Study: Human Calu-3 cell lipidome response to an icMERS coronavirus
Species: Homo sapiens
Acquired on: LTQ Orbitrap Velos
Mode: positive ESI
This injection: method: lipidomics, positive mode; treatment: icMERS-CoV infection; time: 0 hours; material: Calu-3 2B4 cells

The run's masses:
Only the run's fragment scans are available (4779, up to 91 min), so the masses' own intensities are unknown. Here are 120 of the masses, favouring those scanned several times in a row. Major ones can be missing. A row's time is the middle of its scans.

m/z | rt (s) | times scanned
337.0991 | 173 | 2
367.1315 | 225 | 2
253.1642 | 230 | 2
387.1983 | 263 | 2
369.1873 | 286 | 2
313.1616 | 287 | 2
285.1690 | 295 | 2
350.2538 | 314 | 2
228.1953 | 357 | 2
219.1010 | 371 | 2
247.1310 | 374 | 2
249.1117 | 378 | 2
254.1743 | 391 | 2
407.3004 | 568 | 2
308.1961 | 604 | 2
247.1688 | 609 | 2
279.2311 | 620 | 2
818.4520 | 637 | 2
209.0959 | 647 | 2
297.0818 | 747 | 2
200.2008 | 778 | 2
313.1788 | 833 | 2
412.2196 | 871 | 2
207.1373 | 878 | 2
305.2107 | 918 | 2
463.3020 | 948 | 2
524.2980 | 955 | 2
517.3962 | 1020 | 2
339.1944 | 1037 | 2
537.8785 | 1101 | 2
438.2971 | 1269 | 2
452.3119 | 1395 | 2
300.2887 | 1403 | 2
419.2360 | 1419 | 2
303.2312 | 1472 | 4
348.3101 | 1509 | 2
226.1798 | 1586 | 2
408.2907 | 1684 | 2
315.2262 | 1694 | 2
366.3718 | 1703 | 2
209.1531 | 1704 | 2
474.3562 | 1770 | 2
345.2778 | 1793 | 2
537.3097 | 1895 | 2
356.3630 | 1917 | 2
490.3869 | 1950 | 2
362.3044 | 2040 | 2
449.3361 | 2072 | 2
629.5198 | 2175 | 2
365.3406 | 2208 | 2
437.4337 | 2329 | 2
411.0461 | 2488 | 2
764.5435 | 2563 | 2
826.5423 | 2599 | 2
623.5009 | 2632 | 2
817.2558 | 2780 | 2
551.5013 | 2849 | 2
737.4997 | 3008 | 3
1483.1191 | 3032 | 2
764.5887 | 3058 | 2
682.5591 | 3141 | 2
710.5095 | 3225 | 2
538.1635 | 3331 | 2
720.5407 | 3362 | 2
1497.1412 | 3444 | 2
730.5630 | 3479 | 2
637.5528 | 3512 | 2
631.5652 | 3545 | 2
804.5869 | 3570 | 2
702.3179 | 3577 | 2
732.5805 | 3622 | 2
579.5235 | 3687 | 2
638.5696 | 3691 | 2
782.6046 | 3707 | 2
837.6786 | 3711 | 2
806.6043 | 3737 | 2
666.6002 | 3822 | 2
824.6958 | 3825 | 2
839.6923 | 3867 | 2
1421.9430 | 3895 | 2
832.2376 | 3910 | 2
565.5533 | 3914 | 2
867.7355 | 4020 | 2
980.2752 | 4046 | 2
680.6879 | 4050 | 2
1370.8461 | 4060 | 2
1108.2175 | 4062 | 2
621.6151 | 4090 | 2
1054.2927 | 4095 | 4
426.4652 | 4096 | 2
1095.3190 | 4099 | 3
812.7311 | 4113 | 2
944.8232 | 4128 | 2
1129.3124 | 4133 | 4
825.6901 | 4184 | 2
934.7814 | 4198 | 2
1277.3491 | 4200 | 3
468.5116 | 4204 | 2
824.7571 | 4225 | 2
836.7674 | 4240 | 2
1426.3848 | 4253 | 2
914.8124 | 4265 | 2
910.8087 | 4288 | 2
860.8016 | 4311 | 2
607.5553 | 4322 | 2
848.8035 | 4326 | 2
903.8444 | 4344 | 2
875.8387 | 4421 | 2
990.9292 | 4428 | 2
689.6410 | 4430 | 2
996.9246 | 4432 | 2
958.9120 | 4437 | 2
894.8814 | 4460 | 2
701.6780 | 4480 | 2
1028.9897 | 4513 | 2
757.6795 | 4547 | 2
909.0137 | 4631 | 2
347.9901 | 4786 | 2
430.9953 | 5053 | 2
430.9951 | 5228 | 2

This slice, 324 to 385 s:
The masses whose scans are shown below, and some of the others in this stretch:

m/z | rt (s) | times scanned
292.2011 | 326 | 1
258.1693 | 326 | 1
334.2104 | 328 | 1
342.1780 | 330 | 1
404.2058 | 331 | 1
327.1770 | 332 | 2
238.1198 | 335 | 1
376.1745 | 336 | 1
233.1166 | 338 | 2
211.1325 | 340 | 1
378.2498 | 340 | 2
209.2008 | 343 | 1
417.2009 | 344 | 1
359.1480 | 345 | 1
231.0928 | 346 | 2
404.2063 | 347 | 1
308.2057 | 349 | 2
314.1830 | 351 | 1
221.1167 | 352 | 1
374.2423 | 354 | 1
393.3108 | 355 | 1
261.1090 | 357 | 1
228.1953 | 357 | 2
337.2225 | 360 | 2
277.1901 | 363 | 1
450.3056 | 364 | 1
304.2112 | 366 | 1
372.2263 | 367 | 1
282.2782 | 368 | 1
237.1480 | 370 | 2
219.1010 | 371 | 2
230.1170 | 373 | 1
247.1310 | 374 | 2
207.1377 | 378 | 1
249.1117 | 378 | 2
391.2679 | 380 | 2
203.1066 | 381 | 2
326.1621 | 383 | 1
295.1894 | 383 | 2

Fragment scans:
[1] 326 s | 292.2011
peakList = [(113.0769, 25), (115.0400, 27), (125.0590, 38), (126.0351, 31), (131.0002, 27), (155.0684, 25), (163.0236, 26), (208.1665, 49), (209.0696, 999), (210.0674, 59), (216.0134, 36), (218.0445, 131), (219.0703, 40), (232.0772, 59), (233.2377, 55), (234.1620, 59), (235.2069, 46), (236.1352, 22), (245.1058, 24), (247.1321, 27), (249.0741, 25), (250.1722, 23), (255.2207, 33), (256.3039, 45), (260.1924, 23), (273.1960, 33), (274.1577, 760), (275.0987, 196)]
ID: Best ion formula, uncertain: C16H26N3O2+. This scan alone may not settle the call. Much of the strong signal is not assigned to this ion.

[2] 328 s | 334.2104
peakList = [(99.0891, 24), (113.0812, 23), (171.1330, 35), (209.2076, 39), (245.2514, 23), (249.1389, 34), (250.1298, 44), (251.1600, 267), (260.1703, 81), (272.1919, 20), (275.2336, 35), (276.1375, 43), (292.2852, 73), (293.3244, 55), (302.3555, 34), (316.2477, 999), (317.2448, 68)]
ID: Best ion formula, uncertain: C18H28N3O3+. This scan alone may not settle the call.

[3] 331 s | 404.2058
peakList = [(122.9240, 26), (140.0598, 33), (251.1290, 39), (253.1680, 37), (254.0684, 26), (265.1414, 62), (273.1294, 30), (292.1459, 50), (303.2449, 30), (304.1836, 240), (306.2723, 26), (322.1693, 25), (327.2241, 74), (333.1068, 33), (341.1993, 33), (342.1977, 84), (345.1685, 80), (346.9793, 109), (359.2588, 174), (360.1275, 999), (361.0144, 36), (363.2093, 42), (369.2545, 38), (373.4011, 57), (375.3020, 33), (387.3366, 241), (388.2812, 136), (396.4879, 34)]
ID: Composition C22H30NO6+; not identified further. This scan alone may not settle the call. Much of the strong signal is not assigned to this ion.

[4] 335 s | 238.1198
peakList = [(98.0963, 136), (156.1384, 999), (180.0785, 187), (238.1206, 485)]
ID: Tentative formulas, best first: C9H21NO4P+, score 0.21. By mass alone: 156.1384 C9H18NO+, 98.0963 C6H12N+.

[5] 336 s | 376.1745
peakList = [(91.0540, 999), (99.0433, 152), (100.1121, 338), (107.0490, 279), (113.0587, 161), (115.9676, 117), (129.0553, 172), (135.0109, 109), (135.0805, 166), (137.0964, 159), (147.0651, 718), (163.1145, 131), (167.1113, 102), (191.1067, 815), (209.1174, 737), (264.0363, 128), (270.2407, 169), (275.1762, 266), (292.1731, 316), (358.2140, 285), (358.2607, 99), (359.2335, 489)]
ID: Best ion formula, uncertain: C20H26NO6+.
Peak assignments:
91.0540 = C7H7+
99.0433 = C5H7O2+
107.0490 = C7H7O+
129.0553 = C6H9O3+
135.0805 = C9H11O+
137.0964 = C9H13O+
147.0651 = C6H11O4+
191.1067 = C12H15O2+
209.1174 = C12H17O3+

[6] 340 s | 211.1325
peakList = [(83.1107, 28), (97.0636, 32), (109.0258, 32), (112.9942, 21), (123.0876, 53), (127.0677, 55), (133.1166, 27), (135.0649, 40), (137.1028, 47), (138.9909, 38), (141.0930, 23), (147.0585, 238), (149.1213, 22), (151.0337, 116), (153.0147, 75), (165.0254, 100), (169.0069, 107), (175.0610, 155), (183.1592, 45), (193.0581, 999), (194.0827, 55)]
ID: Composition C12H19O3+; not identified further. This scan alone may not settle the call. Much of the strong signal is not assigned to this ion.

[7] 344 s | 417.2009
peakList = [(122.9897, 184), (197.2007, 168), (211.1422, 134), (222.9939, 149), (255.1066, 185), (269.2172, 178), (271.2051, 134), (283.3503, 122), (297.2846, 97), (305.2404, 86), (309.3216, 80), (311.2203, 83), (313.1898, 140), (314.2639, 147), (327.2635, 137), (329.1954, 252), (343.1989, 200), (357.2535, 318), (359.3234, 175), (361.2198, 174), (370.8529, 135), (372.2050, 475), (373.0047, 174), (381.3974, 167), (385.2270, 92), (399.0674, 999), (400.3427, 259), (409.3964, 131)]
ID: Best ion formula, uncertain: C22H29N2O6+. Much of the strong signal is not assigned to this ion.

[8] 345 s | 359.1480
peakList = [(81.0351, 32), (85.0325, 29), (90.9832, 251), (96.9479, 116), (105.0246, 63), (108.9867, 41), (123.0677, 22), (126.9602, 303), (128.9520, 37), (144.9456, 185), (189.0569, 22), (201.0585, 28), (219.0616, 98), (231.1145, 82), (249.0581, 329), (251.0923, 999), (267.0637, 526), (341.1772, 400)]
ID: Best ion formula, uncertain: C20H23O6+. Much of the strong signal is not assigned to this ion.

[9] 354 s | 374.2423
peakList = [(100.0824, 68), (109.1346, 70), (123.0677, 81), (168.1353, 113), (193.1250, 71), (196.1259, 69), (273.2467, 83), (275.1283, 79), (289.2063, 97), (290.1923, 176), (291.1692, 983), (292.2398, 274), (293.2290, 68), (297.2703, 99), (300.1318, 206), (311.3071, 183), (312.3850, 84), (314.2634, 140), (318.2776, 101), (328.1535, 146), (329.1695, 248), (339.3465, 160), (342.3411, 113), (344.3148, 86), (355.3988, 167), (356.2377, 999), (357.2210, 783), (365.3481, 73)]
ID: Best ion formula, uncertain: C21H32N3O3+.

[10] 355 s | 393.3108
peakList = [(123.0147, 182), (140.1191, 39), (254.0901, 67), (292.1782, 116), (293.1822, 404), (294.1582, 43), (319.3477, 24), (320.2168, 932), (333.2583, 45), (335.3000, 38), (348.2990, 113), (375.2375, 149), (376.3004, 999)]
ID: Best ion formula, uncertain: C23H41N2O3+. This scan alone may not settle the call. Much of the strong signal is not assigned to this ion.

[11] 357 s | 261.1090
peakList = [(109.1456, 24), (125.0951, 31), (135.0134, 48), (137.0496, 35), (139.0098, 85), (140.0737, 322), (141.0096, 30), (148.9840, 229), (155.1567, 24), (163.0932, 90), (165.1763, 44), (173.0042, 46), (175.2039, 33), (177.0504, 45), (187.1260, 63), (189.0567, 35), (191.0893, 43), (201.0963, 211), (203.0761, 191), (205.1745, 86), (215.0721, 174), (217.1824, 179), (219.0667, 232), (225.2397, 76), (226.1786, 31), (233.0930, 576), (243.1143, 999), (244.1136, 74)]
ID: Best ion formula, uncertain: C13H18NaO4+. This scan alone may not settle the call. Much of the strong signal is not assigned to this ion.

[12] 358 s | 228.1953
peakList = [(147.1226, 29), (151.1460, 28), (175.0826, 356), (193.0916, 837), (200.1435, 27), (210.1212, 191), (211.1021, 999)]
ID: Best ion formula, uncertain: C13H26NO2+. This scan alone may not settle the call. Much of the strong signal is not assigned to this ion.

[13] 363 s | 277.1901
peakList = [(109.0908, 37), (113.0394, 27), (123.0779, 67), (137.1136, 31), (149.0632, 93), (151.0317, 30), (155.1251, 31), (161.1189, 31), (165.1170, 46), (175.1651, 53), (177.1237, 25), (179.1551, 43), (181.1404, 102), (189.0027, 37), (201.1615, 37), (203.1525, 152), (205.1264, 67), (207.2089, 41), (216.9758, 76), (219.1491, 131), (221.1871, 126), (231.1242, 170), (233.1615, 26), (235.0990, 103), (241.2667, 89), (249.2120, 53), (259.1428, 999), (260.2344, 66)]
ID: Best ion formula, uncertain: C16H25N2O2+. This scan alone may not settle the call. Much of the strong signal is not assigned to this ion.

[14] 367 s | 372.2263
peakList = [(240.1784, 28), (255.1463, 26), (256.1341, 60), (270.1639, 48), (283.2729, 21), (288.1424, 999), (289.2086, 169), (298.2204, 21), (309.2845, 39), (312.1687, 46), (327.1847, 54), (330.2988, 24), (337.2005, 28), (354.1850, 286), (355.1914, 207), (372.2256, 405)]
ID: Best ion formula, uncertain: C21H30N3O3+. This scan alone may not settle the call. Much of the strong signal is not assigned to this ion.

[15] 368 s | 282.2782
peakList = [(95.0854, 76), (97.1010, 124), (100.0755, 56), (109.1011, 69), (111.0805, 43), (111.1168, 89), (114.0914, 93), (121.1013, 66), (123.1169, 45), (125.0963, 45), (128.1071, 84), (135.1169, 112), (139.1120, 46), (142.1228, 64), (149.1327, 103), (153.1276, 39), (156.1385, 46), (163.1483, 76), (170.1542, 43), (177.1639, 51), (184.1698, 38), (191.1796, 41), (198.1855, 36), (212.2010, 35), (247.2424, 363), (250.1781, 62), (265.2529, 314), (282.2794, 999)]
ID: Tentatively the lipid FA 18:1 amide (C18H35NO, [M+H]+).
Peak assignments:
95.0854 = C7H11+
97.1010 = C7H13+
100.0755 = C5H10NO+
109.1011 = C8H13+
111.0805 = C7H11O+
111.1168 = C8H15+
114.0914 = C6H12NO+
121.1013 = C9H13+
123.1169 = C9H15+
125.0963 = C8H13O+
128.1071 = C7H14NO+
135.1169 = C10H15+
139.1120 = C9H15O+
142.1228 = C8H16NO+
149.1327 = C11H17+
153.1276 = C10H17O+
156.1385 = C9H18NO+
170.1542 = C10H20NO+
184.1698 = C11H22NO+ (loss of C7H14)
198.1855 = C12H24NO+ (loss of C6H12)
212.2010 = C13H26NO+ (loss of C5H10)
247.2424 = C18H31+ (loss of H2O + NH3)
265.2529 = C18H33O+ (loss of NH3)
282.2794 = C18H36NO+ precursor

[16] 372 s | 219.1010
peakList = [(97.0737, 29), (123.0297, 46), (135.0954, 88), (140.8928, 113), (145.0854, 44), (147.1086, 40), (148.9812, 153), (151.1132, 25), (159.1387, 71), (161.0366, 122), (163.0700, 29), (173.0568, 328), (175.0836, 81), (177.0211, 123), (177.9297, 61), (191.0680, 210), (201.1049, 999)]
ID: Composition C13H15O3+; not identified further. This scan alone may not settle the call. Much of the strong signal is not assigned to this ion.

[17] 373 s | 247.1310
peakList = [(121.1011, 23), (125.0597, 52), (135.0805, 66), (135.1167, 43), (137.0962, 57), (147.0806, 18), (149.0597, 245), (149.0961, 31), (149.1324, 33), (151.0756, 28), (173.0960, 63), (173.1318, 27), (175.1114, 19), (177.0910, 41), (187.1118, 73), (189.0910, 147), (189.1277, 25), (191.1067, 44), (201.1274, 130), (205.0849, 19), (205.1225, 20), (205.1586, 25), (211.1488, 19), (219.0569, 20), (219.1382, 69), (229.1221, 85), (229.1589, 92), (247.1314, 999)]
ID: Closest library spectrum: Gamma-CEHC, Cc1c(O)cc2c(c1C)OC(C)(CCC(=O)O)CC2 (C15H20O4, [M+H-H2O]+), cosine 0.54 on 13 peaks; too weak to name it. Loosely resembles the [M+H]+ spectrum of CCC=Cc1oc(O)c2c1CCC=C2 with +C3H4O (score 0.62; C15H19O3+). Tentative formulas, best first: C15H19O3+, score 0.89. Under C15H19O3+: fragment formulas: 229.1221 C15H17O2+, 219.1382 C14H19O2+, 205.1225 C13H17O2+, 201.1274 C14H17O+, 191.1067 C12H15O2+, 189.1277 C13H17O+, 189.0910 C12H13O2+, 187.1118 C13H15O+, 177.0910 C11H13O2+, 175.1114 C12H15O+, 173.1318 C13H17+, 173.0960 C12H13O+, 151.0756 C9H11O2+, 149.1324 C11H17+, 149.0961 C10H13O+, 149.0597 C9H9O2+, 147.0806 C10H11O+, 137.0962 C9H13O+, 135.1167 C10H15+, 135.0805 C9H11O+, 125.0597 C7H9O2+, 121.1011 C9H13+. Losses from the precursor: H2O to 229.1221, CH2O2 to 201.1274, C2H4O2 to 187.1118, C2H2O3 to 173.1318.

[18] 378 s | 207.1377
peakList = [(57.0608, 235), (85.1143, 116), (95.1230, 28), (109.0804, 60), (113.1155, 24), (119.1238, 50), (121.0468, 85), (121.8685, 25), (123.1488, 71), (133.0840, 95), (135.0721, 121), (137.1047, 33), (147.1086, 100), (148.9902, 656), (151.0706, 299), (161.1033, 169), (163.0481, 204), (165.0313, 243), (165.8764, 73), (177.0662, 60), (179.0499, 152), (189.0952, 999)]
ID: Composition C13H19O2+; not identified further. This scan alone may not settle the call. Much of the strong signal is not assigned to this ion.

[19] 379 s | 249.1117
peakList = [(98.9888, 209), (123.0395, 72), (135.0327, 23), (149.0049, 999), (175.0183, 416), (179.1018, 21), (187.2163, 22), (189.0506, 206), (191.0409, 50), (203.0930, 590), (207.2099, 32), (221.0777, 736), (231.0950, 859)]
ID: Composition C14H17O4+; not identified further. This scan alone may not settle the call. Much of the strong signal is not assigned to this ion.

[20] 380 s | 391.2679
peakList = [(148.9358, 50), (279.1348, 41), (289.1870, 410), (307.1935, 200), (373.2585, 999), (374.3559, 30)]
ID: Ion C21H35N4O3+, likely [M+H]+ of C21H34N4O3; structure open. This scan alone may not settle the call.
Candidates for C21H34N4O3 [M+H]+, with the chance of each:
CCCCC(=O)Nc1cc(NC(=O)CCCC)c(NC(=O)CCCC)cc1N (in silico) 0.11
CC(C)(C)C(=O)Nc1cc(NC(=O)C(C)(C)C)c(NC(=O)C(C)(C)C)cc1N (in silico) 0.05
not listed 0.84
Peak assignments:
373.2585 = C21H33N4O2+ (loss of H2O)

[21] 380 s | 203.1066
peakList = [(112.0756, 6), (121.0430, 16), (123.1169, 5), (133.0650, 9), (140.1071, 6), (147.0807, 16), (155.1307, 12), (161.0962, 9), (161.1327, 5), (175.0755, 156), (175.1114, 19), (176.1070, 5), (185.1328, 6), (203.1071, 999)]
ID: Best ion formula, uncertain: C13H15O2+. This spectrum alone may not be enough to confirm it.
Peak assignments:
133.0650 = C9H9O+ (loss of C4H6O)
147.0807 = C10H11O+ (loss of C3H4O)
161.0962 = C11H13O+ (loss of C2H2O)
175.0755 = C11H11O2+ (loss of C2H4)
175.1114 = C12H15O+ (loss of CO)
203.1071 = C13H15O2+ precursor

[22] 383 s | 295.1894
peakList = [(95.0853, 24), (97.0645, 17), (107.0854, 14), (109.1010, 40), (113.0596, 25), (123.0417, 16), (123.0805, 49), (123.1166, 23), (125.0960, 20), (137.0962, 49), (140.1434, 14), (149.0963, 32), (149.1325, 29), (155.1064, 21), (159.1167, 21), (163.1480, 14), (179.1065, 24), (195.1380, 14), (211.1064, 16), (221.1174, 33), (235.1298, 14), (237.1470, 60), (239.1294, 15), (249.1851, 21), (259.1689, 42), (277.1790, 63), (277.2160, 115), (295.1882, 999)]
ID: Losses from the precursor: H2O to 277.1790, 2 H2O to 259.1689, CH2O2 to 249.1851, C6H10O4 to 149.1325. By mass alone: 163.1480 C12H19+, 159.1167 C12H15+, 149.1325 C11H17+, 149.0963 C10H13O+, 140.1434 C9H18N+, 137.0962 C9H13O+, 125.0960 C8H13O+, 123.1166 C9H15+, 123.0805 C8H11O+, 113.0596 C6H9O2+, 109.1010 C8H13+, 107.0854 C8H11+, 95.0853 C7H11+.

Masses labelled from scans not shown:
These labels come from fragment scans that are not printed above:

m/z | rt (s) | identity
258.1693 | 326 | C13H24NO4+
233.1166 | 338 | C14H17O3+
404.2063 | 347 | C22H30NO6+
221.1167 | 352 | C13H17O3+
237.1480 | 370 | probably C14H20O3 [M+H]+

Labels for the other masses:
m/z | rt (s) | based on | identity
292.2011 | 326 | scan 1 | tentatively C16H26N3O2+ (the spectrum may be mixed)
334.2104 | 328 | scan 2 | tentatively C18H28N3O3+
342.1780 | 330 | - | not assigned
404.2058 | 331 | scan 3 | probably C22H30NO6+ (the spectrum may be mixed)
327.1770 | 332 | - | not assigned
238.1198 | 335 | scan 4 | not assigned
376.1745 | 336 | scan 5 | tentatively C20H26NO6+
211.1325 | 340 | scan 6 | probably C12H19O3+ (the spectrum may be mixed)
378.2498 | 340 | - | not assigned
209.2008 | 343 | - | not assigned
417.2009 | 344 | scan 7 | tentatively C22H29N2O6+ (the spectrum may be mixed)
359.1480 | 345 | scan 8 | tentatively C20H23O6+ (the spectrum may be mixed)
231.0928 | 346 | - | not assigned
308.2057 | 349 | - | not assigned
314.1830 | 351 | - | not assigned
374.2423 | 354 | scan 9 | tentatively C21H32N3O3+
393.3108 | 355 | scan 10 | tentatively C23H41N2O3+ (the spectrum may be mixed)
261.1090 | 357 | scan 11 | tentatively C13H18NaO4+ (the spectrum may be mixed)
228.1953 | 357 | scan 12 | tentatively C13H26NO2+ (the spectrum may be mixed)
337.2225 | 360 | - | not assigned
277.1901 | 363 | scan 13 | tentatively C16H25N2O2+ (the spectrum may be mixed)
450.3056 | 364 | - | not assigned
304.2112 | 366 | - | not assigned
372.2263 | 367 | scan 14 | tentatively C21H30N3O3+ (the spectrum may be mixed)
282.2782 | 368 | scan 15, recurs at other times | tentatively FA 18:1 amide, C18H35NO [M+H]+, usually a lab contaminant (perhaps background, or a peak's tail)
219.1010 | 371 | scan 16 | probably C13H15O3+ (the spectrum may be mixed)
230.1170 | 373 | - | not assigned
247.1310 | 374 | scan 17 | not assigned
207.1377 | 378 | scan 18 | probably C13H19O2+ (the spectrum may be mixed)
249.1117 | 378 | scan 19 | probably C14H17O4+ (the spectrum may be mixed)
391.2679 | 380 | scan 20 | probably C21H34N4O3 [M+H]+
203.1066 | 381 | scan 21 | tentatively C13H15O2+
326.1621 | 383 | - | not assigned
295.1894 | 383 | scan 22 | not assigned